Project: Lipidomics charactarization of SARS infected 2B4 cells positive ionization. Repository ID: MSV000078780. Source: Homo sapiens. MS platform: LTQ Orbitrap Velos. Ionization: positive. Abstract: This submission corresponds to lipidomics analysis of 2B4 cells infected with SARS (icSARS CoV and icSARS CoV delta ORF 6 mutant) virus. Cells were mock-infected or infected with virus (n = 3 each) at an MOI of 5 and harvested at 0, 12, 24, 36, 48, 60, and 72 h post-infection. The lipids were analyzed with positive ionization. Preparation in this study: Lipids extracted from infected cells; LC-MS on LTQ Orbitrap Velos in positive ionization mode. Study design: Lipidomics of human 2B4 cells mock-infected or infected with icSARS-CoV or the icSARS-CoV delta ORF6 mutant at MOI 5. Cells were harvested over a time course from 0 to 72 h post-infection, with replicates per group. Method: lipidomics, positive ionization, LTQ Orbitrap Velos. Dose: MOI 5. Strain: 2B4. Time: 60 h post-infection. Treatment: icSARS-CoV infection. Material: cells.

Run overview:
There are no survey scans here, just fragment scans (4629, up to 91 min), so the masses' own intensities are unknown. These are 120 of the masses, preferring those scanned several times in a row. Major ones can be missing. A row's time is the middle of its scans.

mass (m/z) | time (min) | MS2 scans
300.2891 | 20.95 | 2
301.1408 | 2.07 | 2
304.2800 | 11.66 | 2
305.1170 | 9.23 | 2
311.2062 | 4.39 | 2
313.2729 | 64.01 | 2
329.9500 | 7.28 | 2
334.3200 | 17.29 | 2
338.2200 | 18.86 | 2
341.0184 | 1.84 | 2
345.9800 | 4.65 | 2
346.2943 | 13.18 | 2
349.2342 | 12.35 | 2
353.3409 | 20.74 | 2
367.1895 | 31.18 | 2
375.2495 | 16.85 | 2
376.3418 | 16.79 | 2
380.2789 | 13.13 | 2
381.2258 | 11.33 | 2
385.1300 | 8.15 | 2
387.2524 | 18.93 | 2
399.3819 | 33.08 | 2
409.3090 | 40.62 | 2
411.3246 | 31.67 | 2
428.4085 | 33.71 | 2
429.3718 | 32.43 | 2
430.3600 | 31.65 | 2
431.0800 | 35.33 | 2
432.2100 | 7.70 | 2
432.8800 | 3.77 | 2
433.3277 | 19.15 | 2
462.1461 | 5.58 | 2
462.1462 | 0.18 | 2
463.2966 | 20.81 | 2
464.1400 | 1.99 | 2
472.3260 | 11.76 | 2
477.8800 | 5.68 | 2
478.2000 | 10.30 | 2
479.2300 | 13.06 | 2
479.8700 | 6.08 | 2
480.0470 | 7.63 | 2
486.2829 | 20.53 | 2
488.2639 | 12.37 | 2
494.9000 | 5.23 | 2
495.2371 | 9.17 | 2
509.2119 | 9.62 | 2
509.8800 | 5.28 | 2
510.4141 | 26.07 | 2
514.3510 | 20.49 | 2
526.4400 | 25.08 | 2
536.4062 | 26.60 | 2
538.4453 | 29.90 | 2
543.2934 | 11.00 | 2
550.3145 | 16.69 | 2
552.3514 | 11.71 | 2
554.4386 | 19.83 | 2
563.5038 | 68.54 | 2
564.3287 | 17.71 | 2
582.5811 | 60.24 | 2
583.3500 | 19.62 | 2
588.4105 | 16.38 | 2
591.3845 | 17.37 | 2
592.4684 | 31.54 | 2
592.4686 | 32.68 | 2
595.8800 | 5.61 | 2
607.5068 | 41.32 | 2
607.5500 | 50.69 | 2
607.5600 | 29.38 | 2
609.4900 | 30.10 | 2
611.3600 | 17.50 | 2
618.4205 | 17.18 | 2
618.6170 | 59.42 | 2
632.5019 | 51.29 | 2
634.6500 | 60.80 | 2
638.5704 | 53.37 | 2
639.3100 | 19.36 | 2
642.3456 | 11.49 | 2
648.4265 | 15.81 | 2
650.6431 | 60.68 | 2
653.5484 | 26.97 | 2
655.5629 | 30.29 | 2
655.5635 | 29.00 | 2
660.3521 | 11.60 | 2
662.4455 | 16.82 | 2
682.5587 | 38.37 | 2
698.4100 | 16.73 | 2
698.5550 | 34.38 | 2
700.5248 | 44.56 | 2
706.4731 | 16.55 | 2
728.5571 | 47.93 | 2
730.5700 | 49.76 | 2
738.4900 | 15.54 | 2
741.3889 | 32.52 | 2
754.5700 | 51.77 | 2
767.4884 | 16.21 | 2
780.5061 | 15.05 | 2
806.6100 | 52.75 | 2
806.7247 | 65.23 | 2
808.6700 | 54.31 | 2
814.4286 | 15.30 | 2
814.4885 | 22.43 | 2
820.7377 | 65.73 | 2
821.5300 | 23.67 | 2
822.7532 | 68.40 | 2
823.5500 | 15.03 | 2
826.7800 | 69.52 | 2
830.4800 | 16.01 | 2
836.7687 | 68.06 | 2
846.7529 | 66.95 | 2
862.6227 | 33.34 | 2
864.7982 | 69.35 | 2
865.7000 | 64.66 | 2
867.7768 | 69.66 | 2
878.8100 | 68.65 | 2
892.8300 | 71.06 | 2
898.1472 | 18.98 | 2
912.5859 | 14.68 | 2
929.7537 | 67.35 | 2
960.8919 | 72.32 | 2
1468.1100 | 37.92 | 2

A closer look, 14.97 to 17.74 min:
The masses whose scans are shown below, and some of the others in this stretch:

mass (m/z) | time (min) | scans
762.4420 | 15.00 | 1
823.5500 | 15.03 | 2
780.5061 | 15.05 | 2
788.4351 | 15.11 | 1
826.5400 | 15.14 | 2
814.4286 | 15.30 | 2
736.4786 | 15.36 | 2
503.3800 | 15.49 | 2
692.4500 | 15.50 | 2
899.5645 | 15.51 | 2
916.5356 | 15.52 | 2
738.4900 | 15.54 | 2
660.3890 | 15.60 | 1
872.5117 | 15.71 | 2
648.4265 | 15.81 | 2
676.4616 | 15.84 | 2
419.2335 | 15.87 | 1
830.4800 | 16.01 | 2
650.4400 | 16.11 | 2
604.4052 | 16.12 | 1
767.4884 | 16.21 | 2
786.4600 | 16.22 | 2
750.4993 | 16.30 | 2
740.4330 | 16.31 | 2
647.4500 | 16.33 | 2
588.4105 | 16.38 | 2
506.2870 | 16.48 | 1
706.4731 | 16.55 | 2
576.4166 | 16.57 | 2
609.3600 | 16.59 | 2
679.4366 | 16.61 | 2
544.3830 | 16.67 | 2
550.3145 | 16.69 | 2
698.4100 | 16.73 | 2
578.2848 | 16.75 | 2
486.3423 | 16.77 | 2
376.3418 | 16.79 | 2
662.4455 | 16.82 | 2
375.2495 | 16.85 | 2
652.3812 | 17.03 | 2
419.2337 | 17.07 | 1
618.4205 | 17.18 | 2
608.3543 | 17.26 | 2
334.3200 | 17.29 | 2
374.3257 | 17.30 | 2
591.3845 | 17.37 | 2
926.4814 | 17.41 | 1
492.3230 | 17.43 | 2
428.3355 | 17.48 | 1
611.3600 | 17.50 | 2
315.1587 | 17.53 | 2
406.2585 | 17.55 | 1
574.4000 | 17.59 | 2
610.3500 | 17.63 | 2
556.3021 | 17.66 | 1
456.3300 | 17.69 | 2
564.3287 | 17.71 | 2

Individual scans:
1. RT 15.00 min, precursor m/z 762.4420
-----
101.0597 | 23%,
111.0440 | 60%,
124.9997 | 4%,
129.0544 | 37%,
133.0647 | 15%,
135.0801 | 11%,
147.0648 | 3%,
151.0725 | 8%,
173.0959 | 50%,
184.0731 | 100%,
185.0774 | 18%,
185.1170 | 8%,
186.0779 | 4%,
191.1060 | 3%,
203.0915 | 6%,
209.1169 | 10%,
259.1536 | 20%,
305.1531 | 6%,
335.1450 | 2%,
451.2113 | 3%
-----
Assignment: Fragments with one fitting formula: 135.0801 C9H11O+, 129.0544 C6H9O3+, 111.0440 C6H7O2+, 101.0597 C5H9O2+.

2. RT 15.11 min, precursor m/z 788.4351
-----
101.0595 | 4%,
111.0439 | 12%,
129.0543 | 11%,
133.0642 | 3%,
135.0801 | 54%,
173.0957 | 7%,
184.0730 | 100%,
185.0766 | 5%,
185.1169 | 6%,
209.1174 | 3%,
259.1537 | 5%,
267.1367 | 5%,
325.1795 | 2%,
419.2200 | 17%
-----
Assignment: Fragments with one fitting formula: 135.0801 C9H11O+, 129.0543 C6H9O3+, 111.0439 C6H7O2+.

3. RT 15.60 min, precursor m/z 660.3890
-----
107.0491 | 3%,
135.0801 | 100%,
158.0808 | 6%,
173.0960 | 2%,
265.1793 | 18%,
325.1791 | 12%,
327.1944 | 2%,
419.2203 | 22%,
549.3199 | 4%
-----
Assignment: Likely formula C40H50O7 ([M+NH4]+, ion C40H54NO7+). Class: Benzene and substituted derivatives.
Structure candidates for C40H50O7 [M+NH4]+, most likely first:
  CCCCOCC(O)COc1ccc(C(C)(C)c2ccc(OCC(O)COc3ccc(C(C)(C)c4ccc(O)cc4)cc3)cc2)cc1 (in silico), p=17%
  CC(C)COCC(O)COc1ccc(C(C)(C)c2ccc(OCC(O)COc3ccc(C(C)(C)c4ccc(O)cc4)cc3)cc2)cc1 (in silico), p=3%
  other, p=80%
Assigned peaks:
  419.2203 C27H31O4+
  325.1791 C21H25O3+
  265.1793 C16H25O3+
  158.0808 C7H12NO3+
  135.0801 C9H11O+

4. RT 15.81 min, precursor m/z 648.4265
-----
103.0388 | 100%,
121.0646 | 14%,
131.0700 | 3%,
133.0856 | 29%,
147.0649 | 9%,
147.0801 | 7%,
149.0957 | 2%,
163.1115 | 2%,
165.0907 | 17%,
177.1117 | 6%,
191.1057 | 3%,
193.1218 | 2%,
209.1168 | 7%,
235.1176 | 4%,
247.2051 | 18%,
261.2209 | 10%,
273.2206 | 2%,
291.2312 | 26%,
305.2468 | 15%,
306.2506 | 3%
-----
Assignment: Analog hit: Nonoxynol-9 | CCCCCCCCCc1ccc(OCCOCCOCCOCCOCCOCCOCCOCCOCCO)cc1 | [M+NH4]+ | delta +13.9793 | +O -H2. 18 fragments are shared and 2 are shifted. That gives C33H58O11 ([M+NH4]+). The scaffold is a hypothesis.
Assigned peaks:
  291.2312 C19H31O2+
  273.2206 C19H29O+
  247.2051 C17H27O+
  235.1176 C10H19O6+
  209.1168 C12H17O3+
  193.1218 C12H17O2+
  191.1057 C12H15O2+
  177.1117 C8H17O4+
  165.0907 C10H13O2+
  163.1115 C11H15O+
  149.0957 C10H13O+
  147.0801 C10H11O+
  147.0649 C6H11O4+
  133.0856 C6H13O3+
  131.0700 C6H11O3+
  121.0646 C8H9O+
  103.0388 C4H7O3+

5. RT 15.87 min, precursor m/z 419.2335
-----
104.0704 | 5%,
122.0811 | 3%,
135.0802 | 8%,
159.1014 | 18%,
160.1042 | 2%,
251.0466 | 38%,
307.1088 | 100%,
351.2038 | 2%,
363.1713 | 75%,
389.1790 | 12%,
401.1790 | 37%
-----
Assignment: The ion is C24H36O4P+. Class: Organic phosphoric acids and derivatives. Possibly formed in the source.
Assigned peaks:
  363.1713 C20H28O4P+
  307.1088 C16H20O4P+
  251.0466 C12H12O4P+
  135.0802 C9H11O+

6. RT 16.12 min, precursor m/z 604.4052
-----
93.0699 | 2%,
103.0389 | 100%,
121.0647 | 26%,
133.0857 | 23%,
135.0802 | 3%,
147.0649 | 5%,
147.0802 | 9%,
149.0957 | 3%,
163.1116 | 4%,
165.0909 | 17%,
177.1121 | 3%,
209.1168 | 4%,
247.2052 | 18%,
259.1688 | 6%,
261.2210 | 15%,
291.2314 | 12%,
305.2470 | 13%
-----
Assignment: Likely formula C31H54O10 ([M+NH4]+, ion C31H58NO10+).
Structure candidates for C31H54O10 [M+NH4]+, most likely first:
  CCCCCCCCCc1ccc(OCCOCCOCCOCCOCCOCCOCCOCC(=O)O)cc1, p=52%
  CCC(C)CCC(CC)c1ccc(OCCOCCOCCOCCOCCOCCOCCOCC(=O)O)cc1, p=6%
  other, p=42%
Assigned peaks:
  305.2470 C20H33O2+
  291.2314 C19H31O2+
  261.2210 C18H29O+
  259.1688 C17H23O2+
  247.2052 C17H27O+
  165.0909 C10H13O2+
  163.1116 C11H15O+
  147.0802 C10H11O+
  147.0649 C6H11O4+
  133.0857 C6H13O3+
  121.0647 C8H9O+
  103.0389 C4H7O3+

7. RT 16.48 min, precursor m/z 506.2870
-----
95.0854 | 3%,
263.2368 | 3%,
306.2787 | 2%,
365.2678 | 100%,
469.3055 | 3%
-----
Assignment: The ion is C24H45NO8P+. Class: Glycerophospholipids.
Assigned peaks:
  365.2678 C22H37O4+

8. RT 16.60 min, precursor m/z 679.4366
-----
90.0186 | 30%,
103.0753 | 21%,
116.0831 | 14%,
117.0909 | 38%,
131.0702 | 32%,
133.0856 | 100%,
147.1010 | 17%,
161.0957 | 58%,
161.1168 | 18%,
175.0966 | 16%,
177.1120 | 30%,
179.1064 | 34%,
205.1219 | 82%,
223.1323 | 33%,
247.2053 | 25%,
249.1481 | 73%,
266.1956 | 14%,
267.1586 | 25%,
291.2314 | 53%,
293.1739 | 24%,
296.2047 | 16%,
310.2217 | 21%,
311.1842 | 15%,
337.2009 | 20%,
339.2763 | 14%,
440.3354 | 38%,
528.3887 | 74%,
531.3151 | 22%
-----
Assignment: Ion formula probably C33H63N2O12+.
Assigned peaks:
  531.3151 C27H47O10+
  528.3887 C29H54NO7+
  440.3354 C25H46NO5+
  337.2009 C19H29O5+
  311.1842 C17H27O5+
  310.2217 C14H32NO6+
  293.1739 C17H25O4+
  291.2314 C19H31O2+
  267.1586 C15H23O4+
  266.1956 C12H28NO5+
  249.1481 C15H21O3+
  247.2053 C17H27O+
  223.1323 C13H19O3+
  205.1219 C13H17O2+
  179.1064 C11H15O2+
  177.1120 C8H17O4+
  175.0966 C8H15O4+
  161.1168 C8H17O3+
  161.0957 C11H13O+
  147.1010 C7H15O3+
  133.0856 C6H13O3+
  131.0702 C6H11O3+
  117.0909 C6H13O2+
  103.0753 C5H11O2+
  90.0186 C2H4NO3+

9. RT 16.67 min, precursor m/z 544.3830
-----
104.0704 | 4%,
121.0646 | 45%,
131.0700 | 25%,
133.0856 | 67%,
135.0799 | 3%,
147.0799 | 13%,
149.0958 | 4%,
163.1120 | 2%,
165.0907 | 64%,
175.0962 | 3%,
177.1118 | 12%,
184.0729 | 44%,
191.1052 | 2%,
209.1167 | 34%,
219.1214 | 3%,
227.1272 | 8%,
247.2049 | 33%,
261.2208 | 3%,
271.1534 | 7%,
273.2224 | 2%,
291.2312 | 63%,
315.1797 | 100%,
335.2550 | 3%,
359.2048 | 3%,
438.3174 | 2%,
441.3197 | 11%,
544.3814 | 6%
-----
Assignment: Tentative formulas, best first: C29H54NO8+, score 0.78. Under C29H54NO8+: peaks explained: 441.3197 C25H45O6+, 315.1797 C16H27O6+, 291.2312 C19H31O2+, 271.1534 C14H23O5+, 247.2049 C17H27O+, 227.1272 C12H19O4+, 209.1167 C12H17O3+, 165.0907 C10H13O2+, 147.0799 C10H11O+, 131.0700 C6H11O3+, 121.0646 C8H9O+.

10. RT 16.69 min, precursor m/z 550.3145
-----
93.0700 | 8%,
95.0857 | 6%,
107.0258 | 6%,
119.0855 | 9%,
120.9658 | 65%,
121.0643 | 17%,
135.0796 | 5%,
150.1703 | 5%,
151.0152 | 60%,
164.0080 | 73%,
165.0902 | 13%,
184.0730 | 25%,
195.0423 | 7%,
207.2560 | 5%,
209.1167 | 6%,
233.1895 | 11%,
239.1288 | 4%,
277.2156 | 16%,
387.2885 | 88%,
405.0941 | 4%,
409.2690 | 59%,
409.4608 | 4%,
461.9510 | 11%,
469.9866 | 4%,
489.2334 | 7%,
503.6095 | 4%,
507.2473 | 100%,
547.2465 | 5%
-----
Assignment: Fragments with one fitting formula: 119.0855 C9H11+, 95.0857 C7H11+, 93.0700 C7H9+.

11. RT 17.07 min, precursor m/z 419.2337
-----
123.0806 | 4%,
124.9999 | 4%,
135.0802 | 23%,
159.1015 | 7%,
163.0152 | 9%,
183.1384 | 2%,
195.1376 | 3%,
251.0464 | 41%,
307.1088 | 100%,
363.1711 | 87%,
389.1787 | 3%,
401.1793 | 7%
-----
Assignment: Likely formula C24H35O4P ([M+H]+, ion C24H36O4P+). Class: Organic phosphoric acids and derivatives.
Assigned peaks:
  363.1711 C20H28O4P+
  307.1088 C16H20O4P+
  251.0464 C12H12O4P+
  163.0152 C5H8O4P+
  135.0802 C9H11O+
  124.9999 C2H6O4P+

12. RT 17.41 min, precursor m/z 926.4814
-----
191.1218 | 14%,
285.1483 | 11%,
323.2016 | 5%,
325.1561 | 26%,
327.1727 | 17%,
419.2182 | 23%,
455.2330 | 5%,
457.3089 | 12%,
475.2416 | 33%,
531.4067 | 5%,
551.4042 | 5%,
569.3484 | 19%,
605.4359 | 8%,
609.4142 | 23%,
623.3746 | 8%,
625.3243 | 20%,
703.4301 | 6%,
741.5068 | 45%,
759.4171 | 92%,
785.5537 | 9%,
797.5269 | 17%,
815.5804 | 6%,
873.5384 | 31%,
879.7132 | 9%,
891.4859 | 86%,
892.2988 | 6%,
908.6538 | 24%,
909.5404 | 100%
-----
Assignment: The ion is C57H68NO10+. A better scan would help confirm this.

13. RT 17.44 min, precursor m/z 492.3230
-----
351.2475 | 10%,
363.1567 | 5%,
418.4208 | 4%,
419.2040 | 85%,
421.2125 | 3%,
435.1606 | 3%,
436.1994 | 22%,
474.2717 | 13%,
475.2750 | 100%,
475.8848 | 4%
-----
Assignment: Ion formula probably C28H47NO4P+. A better scan would help confirm this. Much of the strong signal is not assigned to this ion.

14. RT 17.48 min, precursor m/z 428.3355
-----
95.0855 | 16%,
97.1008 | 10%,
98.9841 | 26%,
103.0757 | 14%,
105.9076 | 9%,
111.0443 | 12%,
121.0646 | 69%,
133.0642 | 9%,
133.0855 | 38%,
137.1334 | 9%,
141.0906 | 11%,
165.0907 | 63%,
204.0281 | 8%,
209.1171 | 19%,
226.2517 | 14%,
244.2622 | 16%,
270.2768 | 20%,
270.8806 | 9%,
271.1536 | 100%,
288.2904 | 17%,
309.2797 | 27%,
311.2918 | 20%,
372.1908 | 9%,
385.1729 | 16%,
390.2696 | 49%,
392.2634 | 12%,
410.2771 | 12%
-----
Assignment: Likely formula C24H42O5 ([M+NH4]+, ion C24H46NO5+). A better scan would help confirm this.
Assigned peaks:
  309.2797 C20H37O2+
  288.2904 C17H38NO2+
  271.1536 C14H23O5+
  244.2622 C15H34NO+
  226.2517 C15H32N+
  209.1171 C12H17O3+
  165.0907 C10H13O2+
  141.0906 C8H13O2+
  133.0642 C9H9O+
  121.0646 C8H9O+
  111.0443 C6H7O2+
  103.0757 C5H11O2+
  97.1008 C7H13+
  95.0855 C7H11+

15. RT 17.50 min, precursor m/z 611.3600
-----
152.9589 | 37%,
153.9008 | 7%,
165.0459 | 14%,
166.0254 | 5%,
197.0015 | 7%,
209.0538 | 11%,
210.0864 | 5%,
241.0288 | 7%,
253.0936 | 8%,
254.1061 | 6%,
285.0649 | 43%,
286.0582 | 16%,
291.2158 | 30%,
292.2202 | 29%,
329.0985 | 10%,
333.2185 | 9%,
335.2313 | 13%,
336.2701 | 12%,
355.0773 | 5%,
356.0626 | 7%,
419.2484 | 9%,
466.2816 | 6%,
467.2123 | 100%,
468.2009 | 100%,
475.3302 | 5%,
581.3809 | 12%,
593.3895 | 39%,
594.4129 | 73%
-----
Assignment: Ion formula probably C34H51N4O4S+.

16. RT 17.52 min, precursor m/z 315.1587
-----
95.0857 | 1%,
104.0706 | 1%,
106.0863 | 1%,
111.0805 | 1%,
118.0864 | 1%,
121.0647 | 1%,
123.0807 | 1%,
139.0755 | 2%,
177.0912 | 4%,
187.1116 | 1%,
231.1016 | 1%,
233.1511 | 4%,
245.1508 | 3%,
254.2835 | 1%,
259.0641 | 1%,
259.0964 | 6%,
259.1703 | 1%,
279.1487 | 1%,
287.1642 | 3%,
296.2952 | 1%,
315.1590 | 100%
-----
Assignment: Ion formula probably C19H23O4+. A better scan would help confirm this.
Assigned peaks:
  315.1590 precursor
  287.1642 C18H23O3+
  259.0964 C15H15O4+
  231.1016 C14H15O3+
  187.1116 C13H15O+
  177.0912 C11H13O2+
  139.0755 C8H11O2+
  123.0807 C8H11O+
  121.0647 C8H9O+
  111.0805 C7H11O+
  95.0857 C7H11+

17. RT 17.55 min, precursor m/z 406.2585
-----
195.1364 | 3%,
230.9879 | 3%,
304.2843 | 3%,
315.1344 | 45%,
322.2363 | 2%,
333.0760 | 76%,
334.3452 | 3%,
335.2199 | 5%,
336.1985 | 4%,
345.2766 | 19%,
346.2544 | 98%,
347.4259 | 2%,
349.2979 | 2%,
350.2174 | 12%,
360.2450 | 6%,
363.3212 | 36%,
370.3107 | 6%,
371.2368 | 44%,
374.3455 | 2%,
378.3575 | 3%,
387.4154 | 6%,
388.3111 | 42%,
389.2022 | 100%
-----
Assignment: Ion formula probably C23H36NO5+. A better scan would help confirm this. Much of the strong signal is not assigned to this ion.

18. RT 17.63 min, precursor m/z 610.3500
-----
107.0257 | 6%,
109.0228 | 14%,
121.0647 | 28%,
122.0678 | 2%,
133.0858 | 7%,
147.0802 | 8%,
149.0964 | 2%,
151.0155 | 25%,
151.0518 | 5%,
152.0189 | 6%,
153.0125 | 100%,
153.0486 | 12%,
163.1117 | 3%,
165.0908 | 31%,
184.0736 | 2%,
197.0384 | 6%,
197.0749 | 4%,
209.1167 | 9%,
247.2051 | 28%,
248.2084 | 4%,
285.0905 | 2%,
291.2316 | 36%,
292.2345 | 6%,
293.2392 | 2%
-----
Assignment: Fragments with one fitting formula: 133.0858 C6H13O3+, 121.0647 C8H9O+.

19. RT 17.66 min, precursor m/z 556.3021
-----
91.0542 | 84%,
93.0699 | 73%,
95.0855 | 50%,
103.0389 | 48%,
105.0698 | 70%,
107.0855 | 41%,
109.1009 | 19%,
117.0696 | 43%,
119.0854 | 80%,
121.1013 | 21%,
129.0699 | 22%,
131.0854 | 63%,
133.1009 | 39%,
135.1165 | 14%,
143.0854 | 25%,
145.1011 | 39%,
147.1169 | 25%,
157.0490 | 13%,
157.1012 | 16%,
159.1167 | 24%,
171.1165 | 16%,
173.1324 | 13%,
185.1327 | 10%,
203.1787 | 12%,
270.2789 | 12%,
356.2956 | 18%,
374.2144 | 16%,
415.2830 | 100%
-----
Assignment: Ion formula probably C28H47NO8P+.
Assigned peaks:
  415.2830 C26H39O4+
  356.2956 C24H38NO+
  270.2789 C17H36NO+
  203.1787 C15H23+
  185.1327 C14H17+
  173.1324 C13H17+
  171.1165 C13H15+
  159.1167 C12H15+
  157.1012 C12H13+
  157.0490 C7H9O4+
  147.1169 C11H15+
  145.1011 C11H13+
  143.0854 C11H11+
  135.1165 C10H15+
  133.1009 C10H13+
  131.0854 C10H11+
  129.0699 C10H9+
  121.1013 C9H13+
  119.0854 C9H11+
  117.0696 C9H9+
  109.1009 C8H13+
  107.0855 C8H11+
  105.0698 C8H9+
  103.0389 C4H7O3+
  95.0855 C7H11+
  93.0699 C7H9+
  91.0542 C7H7+

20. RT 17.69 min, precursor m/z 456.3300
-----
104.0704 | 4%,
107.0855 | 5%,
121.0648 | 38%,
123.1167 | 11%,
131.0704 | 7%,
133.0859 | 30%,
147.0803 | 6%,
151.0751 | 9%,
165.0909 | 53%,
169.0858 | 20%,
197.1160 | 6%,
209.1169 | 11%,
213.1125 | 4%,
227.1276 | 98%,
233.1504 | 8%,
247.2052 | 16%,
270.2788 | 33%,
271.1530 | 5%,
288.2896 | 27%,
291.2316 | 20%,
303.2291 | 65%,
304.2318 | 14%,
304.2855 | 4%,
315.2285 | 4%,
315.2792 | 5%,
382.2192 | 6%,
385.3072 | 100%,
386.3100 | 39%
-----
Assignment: Fragments with one fitting formula: 133.0859 C6H13O3+, 131.0704 C6H11O3+, 123.1167 C9H15+, 121.0648 C8H9O+. Possible markers: 133.0859 (polyethylene glycol unit).

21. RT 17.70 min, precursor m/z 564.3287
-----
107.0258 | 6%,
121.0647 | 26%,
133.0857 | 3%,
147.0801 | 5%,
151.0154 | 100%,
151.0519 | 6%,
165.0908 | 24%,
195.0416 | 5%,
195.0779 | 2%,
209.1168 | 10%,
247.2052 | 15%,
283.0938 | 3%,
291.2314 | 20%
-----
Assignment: Tentative formulas, best first: C27H51NO9P+, score 0.82. Top candidate: [M+H]+ of C27H50NO9P. Under C27H51NO9P+: peaks explained: 291.2314 C19H31O2+, 247.2052 C17H27O+, 209.1168 C12H17O3+, 195.0416 C6H12O5P+, 165.0908 C10H13O2+, 151.0519 C5H12O3P+, 151.0154 C4H8O4P+, 147.0801 C10H11O+, 121.0647 C8H9O+.

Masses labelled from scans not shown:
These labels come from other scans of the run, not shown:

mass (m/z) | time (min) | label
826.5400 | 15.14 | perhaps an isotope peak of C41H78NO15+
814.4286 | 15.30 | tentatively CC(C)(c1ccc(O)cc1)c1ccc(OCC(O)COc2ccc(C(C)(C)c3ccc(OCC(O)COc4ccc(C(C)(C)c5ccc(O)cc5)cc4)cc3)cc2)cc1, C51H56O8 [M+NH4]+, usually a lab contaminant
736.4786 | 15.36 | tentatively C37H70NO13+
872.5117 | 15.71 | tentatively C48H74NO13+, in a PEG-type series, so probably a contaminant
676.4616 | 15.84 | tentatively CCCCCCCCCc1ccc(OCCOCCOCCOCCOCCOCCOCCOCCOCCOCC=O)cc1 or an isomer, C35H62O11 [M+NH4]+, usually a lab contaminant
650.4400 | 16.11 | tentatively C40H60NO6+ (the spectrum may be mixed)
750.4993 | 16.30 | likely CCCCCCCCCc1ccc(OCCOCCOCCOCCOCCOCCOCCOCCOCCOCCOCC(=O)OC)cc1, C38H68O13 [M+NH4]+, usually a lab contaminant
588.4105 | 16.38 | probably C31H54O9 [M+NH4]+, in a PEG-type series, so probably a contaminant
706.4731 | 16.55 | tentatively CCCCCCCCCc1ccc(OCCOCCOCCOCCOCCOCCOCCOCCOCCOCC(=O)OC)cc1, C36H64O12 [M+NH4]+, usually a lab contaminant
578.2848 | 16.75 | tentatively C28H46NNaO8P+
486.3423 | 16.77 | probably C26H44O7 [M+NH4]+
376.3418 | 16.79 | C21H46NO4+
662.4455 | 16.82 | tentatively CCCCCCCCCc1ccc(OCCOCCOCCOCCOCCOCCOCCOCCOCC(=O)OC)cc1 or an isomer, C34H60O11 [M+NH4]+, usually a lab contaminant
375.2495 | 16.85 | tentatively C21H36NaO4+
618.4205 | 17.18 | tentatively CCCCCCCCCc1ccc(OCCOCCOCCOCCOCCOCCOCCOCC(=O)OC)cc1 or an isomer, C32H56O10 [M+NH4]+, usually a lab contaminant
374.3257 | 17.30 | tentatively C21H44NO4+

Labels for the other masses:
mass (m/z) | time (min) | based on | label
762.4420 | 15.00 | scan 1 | no label
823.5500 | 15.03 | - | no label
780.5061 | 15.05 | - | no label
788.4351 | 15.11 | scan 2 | no label
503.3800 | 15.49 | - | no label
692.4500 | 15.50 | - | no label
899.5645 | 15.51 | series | likely a PEG-type polymer or detergent, in a series 44.026 Da apart in neutral mass
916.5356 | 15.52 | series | likely a PEG-type polymer or detergent, in a series 44.026 Da apart in neutral mass
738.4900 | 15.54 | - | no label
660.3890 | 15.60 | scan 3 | probably C40H50O7 [M+NH4]+
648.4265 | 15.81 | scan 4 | probably C33H58O11 [M+NH4]+
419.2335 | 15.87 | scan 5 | C24H36O4P+
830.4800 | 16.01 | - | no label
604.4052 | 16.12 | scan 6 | probably C31H54O10 [M+NH4]+
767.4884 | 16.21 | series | likely a PEG-type polymer or detergent, in a series 44.026 Da apart in neutral mass
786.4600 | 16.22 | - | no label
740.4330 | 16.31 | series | likely a PEG-type polymer or detergent, in a series 44.026 Da apart in neutral mass
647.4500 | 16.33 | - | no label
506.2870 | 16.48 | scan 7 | C24H45NO8P+
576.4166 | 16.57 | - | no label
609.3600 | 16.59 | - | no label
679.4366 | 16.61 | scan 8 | tentatively C33H63N2O12+
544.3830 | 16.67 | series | likely a PEG-type polymer or detergent, in a series 44.026 Da apart in neutral mass
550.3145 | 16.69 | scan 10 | no label
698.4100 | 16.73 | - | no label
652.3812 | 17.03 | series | likely a PEG-type polymer or detergent, in a series 44.026 Da apart in neutral mass
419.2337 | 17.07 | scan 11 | probably C24H35O4P [M+H]+
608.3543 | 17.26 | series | likely a PEG-type polymer or detergent, in a series 44.026 Da apart in neutral mass
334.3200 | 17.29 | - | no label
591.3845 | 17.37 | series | likely a PEG-type polymer or detergent, in a series 44.026 Da apart in neutral mass
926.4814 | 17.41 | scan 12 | probably C57H68NO10+
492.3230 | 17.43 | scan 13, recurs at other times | tentatively C28H47NO4P+ (the spectrum may be mixed) (perhaps background, or a peak's tail)
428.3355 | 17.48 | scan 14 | probably C24H42O5 [M+NH4]+
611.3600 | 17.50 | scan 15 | tentatively C34H51N4O4S+
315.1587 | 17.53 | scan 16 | tentatively C19H23O4+
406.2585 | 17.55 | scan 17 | tentatively C23H36NO5+ (the spectrum may be mixed)
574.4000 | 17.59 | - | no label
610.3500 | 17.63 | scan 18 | no label
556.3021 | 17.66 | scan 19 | tentatively C28H47NO8P+
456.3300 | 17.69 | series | likely a PEG-type polymer or detergent, in a series 44.026 Da apart in neutral mass
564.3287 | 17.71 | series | likely a PEG-type polymer or detergent, in a series 44.026 Da apart in neutral mass